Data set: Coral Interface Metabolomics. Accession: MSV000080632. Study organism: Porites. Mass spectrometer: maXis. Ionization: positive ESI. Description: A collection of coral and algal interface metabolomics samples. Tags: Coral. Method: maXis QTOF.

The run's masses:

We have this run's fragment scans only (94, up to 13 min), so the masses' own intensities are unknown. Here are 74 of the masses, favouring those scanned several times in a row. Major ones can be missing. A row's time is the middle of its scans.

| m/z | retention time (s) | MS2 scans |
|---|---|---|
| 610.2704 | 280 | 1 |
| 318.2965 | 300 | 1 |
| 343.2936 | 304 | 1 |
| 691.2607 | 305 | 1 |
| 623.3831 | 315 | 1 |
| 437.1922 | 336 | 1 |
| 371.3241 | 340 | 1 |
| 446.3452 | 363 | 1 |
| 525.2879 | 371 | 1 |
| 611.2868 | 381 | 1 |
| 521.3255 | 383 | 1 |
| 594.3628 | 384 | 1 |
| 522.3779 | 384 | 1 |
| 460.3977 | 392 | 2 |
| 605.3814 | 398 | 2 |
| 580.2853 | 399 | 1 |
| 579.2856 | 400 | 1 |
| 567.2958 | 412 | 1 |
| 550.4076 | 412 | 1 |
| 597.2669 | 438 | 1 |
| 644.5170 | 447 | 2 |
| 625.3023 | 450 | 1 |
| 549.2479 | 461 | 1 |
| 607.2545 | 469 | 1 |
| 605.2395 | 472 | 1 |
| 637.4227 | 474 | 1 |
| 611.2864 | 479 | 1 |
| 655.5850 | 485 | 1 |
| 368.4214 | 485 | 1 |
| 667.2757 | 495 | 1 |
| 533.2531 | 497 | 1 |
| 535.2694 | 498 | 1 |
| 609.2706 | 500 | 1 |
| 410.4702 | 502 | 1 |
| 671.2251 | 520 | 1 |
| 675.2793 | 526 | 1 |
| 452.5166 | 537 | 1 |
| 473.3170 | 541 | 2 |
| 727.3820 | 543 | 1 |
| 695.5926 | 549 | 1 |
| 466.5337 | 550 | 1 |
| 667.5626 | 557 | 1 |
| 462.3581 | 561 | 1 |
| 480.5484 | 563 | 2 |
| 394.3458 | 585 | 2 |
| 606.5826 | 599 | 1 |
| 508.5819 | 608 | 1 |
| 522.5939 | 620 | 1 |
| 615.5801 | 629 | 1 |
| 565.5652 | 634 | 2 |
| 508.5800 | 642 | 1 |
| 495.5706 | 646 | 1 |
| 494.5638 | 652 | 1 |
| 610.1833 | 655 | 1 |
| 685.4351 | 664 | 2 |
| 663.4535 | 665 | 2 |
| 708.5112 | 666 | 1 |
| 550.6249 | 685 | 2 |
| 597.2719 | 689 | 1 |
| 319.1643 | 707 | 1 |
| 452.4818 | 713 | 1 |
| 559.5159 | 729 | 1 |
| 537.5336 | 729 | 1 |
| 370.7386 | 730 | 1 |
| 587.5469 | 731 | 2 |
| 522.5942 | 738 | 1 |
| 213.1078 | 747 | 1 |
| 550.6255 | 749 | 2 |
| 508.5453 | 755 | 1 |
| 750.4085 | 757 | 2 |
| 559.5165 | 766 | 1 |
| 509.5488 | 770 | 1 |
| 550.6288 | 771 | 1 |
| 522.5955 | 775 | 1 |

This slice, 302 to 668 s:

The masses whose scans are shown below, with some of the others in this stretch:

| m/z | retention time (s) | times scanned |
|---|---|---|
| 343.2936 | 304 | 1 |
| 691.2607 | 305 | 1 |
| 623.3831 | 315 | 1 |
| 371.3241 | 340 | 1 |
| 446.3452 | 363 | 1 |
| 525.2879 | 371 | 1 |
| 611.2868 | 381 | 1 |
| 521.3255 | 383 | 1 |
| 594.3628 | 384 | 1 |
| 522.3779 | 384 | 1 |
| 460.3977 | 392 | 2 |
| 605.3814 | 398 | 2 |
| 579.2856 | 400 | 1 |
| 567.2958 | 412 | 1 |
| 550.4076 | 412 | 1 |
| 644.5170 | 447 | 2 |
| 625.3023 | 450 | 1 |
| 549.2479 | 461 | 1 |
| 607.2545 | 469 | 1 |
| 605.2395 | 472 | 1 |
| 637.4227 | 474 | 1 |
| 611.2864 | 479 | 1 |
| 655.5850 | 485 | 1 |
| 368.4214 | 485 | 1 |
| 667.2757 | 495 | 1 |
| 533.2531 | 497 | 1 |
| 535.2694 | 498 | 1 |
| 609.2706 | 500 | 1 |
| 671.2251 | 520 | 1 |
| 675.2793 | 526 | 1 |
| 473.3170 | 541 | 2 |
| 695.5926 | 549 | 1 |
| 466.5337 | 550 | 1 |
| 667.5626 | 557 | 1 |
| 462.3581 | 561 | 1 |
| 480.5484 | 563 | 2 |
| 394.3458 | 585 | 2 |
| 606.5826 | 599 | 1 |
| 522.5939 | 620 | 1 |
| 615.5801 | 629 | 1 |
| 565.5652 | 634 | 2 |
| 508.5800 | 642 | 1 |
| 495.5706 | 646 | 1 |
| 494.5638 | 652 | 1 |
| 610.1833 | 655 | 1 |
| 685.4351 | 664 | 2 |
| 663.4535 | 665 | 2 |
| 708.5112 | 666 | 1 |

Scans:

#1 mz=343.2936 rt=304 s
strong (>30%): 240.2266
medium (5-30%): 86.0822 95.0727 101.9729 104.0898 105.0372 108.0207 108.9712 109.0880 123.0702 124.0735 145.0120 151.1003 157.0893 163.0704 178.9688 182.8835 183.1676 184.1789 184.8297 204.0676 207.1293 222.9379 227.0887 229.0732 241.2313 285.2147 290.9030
The ion is C19H39N2O3+. This scan alone may not settle the call. Some main peaks are unassigned, so the spectrum may be mixed.

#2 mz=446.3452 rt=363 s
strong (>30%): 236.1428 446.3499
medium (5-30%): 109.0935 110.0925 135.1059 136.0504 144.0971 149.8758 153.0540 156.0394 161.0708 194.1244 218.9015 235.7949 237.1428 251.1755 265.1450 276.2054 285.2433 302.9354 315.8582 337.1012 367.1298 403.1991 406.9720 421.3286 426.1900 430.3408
Ion formula probably C24H48NO6+. This scan alone may not settle the call.

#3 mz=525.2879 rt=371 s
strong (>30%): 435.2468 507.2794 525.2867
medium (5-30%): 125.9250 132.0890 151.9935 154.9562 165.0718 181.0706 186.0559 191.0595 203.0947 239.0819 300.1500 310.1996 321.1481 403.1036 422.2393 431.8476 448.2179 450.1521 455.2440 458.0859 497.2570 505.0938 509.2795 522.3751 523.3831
Precursor loses H2O to 507.2794, C2H4 to 497.2570. No formula scored well. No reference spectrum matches.

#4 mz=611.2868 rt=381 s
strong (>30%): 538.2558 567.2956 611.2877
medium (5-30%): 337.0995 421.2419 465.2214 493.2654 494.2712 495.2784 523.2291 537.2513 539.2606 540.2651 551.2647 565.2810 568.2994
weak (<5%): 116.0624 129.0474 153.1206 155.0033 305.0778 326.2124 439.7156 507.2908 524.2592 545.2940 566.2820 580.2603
Precursor loses CO2 to 567.2956, CH2O2 to 565.2810, C2H4O2 to 551.2647. No formula scored well. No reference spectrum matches.

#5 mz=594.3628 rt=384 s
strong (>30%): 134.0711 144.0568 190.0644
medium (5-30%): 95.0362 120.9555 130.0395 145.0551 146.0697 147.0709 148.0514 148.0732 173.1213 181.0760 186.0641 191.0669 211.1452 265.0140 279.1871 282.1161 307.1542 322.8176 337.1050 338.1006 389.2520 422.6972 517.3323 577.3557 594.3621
Small ions: 134.0711 C7H8N3+, 130.0395 C7H4N3+. No formula scored well. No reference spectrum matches.

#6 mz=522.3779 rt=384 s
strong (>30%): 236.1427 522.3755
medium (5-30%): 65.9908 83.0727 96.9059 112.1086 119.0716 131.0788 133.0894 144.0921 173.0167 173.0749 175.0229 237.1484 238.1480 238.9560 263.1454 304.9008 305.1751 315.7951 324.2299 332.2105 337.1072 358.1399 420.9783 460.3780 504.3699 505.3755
Ion formula probably C30H52NO6+. Estimated probability 0.68.
Annotated peaks: 522.3755: C30H52NO6+ precursor; 504.3699: C30H50NO5+ loss of H2O; 460.3780: C29H50NO3+ loss of CH2O3; 305.1751: C18H25O4+; 236.1427: C17H18N+; 175.0229: C6H7O6+

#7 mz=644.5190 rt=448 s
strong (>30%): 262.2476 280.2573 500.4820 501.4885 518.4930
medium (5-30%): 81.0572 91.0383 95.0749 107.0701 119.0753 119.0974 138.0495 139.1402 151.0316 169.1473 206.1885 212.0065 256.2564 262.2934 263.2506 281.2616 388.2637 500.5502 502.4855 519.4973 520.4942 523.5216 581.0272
Small ions: 107.0701 C4H11O3+, 91.0383 C3H7O3+. No formula scored well. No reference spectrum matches.

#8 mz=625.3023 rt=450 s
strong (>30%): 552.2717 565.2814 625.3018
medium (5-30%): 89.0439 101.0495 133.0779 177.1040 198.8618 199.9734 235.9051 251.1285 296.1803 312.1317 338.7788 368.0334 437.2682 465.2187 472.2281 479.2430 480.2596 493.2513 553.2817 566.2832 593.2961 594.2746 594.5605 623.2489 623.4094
Precursor loses C2H4O2 to 565.2814, C6H10O4 to 479.2430. No formula scored well. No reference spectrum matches.

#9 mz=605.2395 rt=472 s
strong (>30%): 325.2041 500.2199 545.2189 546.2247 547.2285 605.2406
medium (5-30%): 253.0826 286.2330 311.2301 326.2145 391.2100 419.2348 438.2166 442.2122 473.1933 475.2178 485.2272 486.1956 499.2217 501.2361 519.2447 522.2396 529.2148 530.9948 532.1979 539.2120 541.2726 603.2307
Ion formula probably C35H33N4O6+.

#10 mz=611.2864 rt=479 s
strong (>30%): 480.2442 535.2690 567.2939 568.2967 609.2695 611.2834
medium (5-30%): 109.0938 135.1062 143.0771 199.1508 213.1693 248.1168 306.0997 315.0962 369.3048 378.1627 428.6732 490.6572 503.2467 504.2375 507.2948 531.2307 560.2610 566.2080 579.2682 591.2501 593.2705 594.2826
Ion formula probably C35H39N4O6+.

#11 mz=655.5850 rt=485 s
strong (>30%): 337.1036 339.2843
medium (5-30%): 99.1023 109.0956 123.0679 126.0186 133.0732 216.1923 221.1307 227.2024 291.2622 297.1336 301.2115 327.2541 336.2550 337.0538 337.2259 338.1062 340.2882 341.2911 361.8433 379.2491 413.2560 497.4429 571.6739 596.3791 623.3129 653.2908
Ion formula probably C38H80NaO6+. This scan alone may not settle the call.

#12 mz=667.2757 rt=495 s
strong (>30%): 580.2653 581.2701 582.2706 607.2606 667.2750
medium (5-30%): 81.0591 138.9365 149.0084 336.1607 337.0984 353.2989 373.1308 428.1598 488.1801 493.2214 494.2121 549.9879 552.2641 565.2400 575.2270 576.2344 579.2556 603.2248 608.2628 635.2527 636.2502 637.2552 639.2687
Ion formula probably C37H39N4O8+.

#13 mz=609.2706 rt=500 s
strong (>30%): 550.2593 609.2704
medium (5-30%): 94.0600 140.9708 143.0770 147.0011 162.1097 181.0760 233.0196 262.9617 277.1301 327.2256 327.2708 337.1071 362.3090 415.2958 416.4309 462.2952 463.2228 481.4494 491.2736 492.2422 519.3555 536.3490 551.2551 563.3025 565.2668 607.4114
Ion formula probably C35H37N4O6+. This scan alone may not settle the call.

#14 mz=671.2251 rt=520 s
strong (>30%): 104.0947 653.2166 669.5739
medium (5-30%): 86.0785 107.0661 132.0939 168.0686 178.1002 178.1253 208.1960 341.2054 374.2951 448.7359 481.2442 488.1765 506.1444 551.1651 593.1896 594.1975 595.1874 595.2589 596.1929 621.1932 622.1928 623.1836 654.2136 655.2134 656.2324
Precursor loses H2O to 653.2166, C2H5NO2 to 596.1929. No formula scored well. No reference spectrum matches.

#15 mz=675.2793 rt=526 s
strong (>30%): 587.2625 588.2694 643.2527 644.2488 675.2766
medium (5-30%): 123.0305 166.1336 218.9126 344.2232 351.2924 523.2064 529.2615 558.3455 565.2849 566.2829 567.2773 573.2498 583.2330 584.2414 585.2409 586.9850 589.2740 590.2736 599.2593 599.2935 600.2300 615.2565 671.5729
Precursor loses CH4O to 643.2527, C2H4O2 to 615.2565. Small ions: 166.1336 C9H16N3+. No formula scored well. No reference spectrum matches.

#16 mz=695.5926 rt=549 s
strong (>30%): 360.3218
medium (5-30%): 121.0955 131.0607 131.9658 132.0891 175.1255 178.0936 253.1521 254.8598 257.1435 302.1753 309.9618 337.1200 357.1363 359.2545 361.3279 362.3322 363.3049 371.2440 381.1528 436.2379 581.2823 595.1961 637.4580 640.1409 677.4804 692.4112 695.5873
Small ions: 131.0607 C8H7N2+. No formula scored well. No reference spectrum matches.

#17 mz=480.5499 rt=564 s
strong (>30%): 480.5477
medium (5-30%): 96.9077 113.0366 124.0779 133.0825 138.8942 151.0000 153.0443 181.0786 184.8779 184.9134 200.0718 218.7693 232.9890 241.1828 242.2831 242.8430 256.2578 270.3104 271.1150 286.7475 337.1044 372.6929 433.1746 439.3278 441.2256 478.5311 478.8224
Ion formula probably C33H70N+. Some main peaks are unassigned, so the spectrum may be mixed.

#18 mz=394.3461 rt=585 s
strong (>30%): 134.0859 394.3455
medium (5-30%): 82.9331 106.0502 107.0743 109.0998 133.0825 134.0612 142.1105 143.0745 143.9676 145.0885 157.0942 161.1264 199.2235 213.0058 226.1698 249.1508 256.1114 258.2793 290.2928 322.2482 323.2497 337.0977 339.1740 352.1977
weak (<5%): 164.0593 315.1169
Ion formula probably C28H44N+. This scan alone may not settle the call.

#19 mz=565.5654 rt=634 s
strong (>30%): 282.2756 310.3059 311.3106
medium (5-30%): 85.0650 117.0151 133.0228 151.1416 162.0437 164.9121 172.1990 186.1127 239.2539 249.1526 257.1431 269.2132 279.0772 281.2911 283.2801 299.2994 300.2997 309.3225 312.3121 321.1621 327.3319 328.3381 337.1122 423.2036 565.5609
The ion is C36H73N2O2+. This scan alone may not settle the call. Some main peaks are unassigned, so the spectrum may be mixed.

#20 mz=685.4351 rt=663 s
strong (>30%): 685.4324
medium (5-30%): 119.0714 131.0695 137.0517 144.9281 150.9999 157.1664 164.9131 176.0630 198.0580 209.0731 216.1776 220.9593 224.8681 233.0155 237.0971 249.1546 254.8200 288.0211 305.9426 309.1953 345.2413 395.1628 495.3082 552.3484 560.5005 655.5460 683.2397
The ion is C42H63NaO4P+. Another ion of the same compound would help confirm this.

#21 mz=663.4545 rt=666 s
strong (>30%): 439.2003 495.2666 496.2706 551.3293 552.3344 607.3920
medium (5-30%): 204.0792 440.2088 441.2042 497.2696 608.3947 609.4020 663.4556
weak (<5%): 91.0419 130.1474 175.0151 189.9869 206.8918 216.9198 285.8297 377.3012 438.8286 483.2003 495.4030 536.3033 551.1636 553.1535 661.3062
[M+H]+ of C42H63O4P, probably Tris(2,4-di-tert-butylphenyl)phosphate, CC(C)(C)c1ccc(OP(=O)(Oc2ccc(C(C)(C)C)cc2C(C)(C)C)Oc2ccc(C(C)(C)C)cc2C(C)(C)C)c(C(C)(C)C)c1. Estimated probability 0.82. Likely class: Organic phosphoric acids and derivatives.
Annotated peaks: 663.4556: C42H64O4P+ precursor; 607.3920: C38H56O4P+ loss of C4H8; 551.3293: C34H48O4P+; 495.2666: C30H40O4P+; 440.2088: C26H33O4P+•
Ranked candidates for C42H63O4P [M+H]+: Tris(2,4-di-tert-butylphenyl)phosphate, CC(C)(C)c1ccc(OP(=O)(Oc2ccc(C(C)(C)C)cc2C(C)(C)C)Oc2ccc(C(C)(C)C)cc2C(C)(C)C)c(C(C)(C)C)c1, p=0.82; something else, p=0.18

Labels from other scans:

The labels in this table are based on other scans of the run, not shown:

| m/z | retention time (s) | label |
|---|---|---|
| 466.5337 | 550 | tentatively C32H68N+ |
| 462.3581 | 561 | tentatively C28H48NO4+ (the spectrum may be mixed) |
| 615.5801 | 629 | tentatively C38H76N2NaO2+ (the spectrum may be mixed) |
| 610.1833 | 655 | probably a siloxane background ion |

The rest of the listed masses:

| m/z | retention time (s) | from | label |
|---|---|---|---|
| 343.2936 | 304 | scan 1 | probably C19H39N2O3+ (the spectrum may be mixed) |
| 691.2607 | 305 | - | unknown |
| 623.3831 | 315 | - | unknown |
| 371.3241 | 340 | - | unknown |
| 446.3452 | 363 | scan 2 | tentatively C24H48NO6+ |
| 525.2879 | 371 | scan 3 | unknown |
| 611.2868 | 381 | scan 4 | unknown |
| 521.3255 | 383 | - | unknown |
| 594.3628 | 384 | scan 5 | unknown |
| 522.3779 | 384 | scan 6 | tentatively C30H52NO6+ |
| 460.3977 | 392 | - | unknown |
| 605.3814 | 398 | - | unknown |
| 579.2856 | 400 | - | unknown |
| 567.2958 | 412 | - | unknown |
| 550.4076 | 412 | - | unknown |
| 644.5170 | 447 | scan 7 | unknown |
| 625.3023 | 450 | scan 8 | unknown |
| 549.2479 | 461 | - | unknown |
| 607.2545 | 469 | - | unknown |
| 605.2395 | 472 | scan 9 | tentatively C35H33N4O6+ |
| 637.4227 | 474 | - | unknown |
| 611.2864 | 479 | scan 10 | tentatively C35H39N4O6+ |
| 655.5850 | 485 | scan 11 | tentatively C38H80NaO6+ |
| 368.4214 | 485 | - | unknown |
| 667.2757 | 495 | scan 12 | tentatively C37H39N4O8+ |
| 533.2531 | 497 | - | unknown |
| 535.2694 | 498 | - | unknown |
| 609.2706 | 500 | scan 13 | tentatively C35H37N4O6+ |
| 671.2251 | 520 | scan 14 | unknown |
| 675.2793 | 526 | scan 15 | unknown |
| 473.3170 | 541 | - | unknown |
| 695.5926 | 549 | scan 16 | unknown |
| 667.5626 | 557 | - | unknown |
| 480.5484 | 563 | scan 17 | tentatively C33H70N+ (the spectrum may be mixed) |
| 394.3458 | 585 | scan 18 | tentatively C28H44N+ |
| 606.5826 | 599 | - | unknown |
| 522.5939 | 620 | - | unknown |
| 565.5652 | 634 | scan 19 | probably C36H73N2O2+ (the spectrum may be mixed) |
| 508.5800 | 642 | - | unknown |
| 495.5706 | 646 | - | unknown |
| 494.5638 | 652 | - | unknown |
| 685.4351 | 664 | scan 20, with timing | probably [M+Na]+ of the molecule that gives 663.4535 (likely Tris(2,4-di-tert-butylphenyl)phosphate), usually a lab contaminant |
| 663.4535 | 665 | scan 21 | likely Tris(2,4-di-tert-butylphenyl)phosphate, C42H63O4P [M+H]+, usually a lab contaminant |
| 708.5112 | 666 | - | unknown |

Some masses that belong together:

- At 665 s, 2 masses probably come from one molecule, likely Tris(2,4-di-tert-butylphenyl)phosphate (C42H63O4P), usually a lab contaminant: 663.4535 [M+H]+ and 685.4351 [M+Na]+.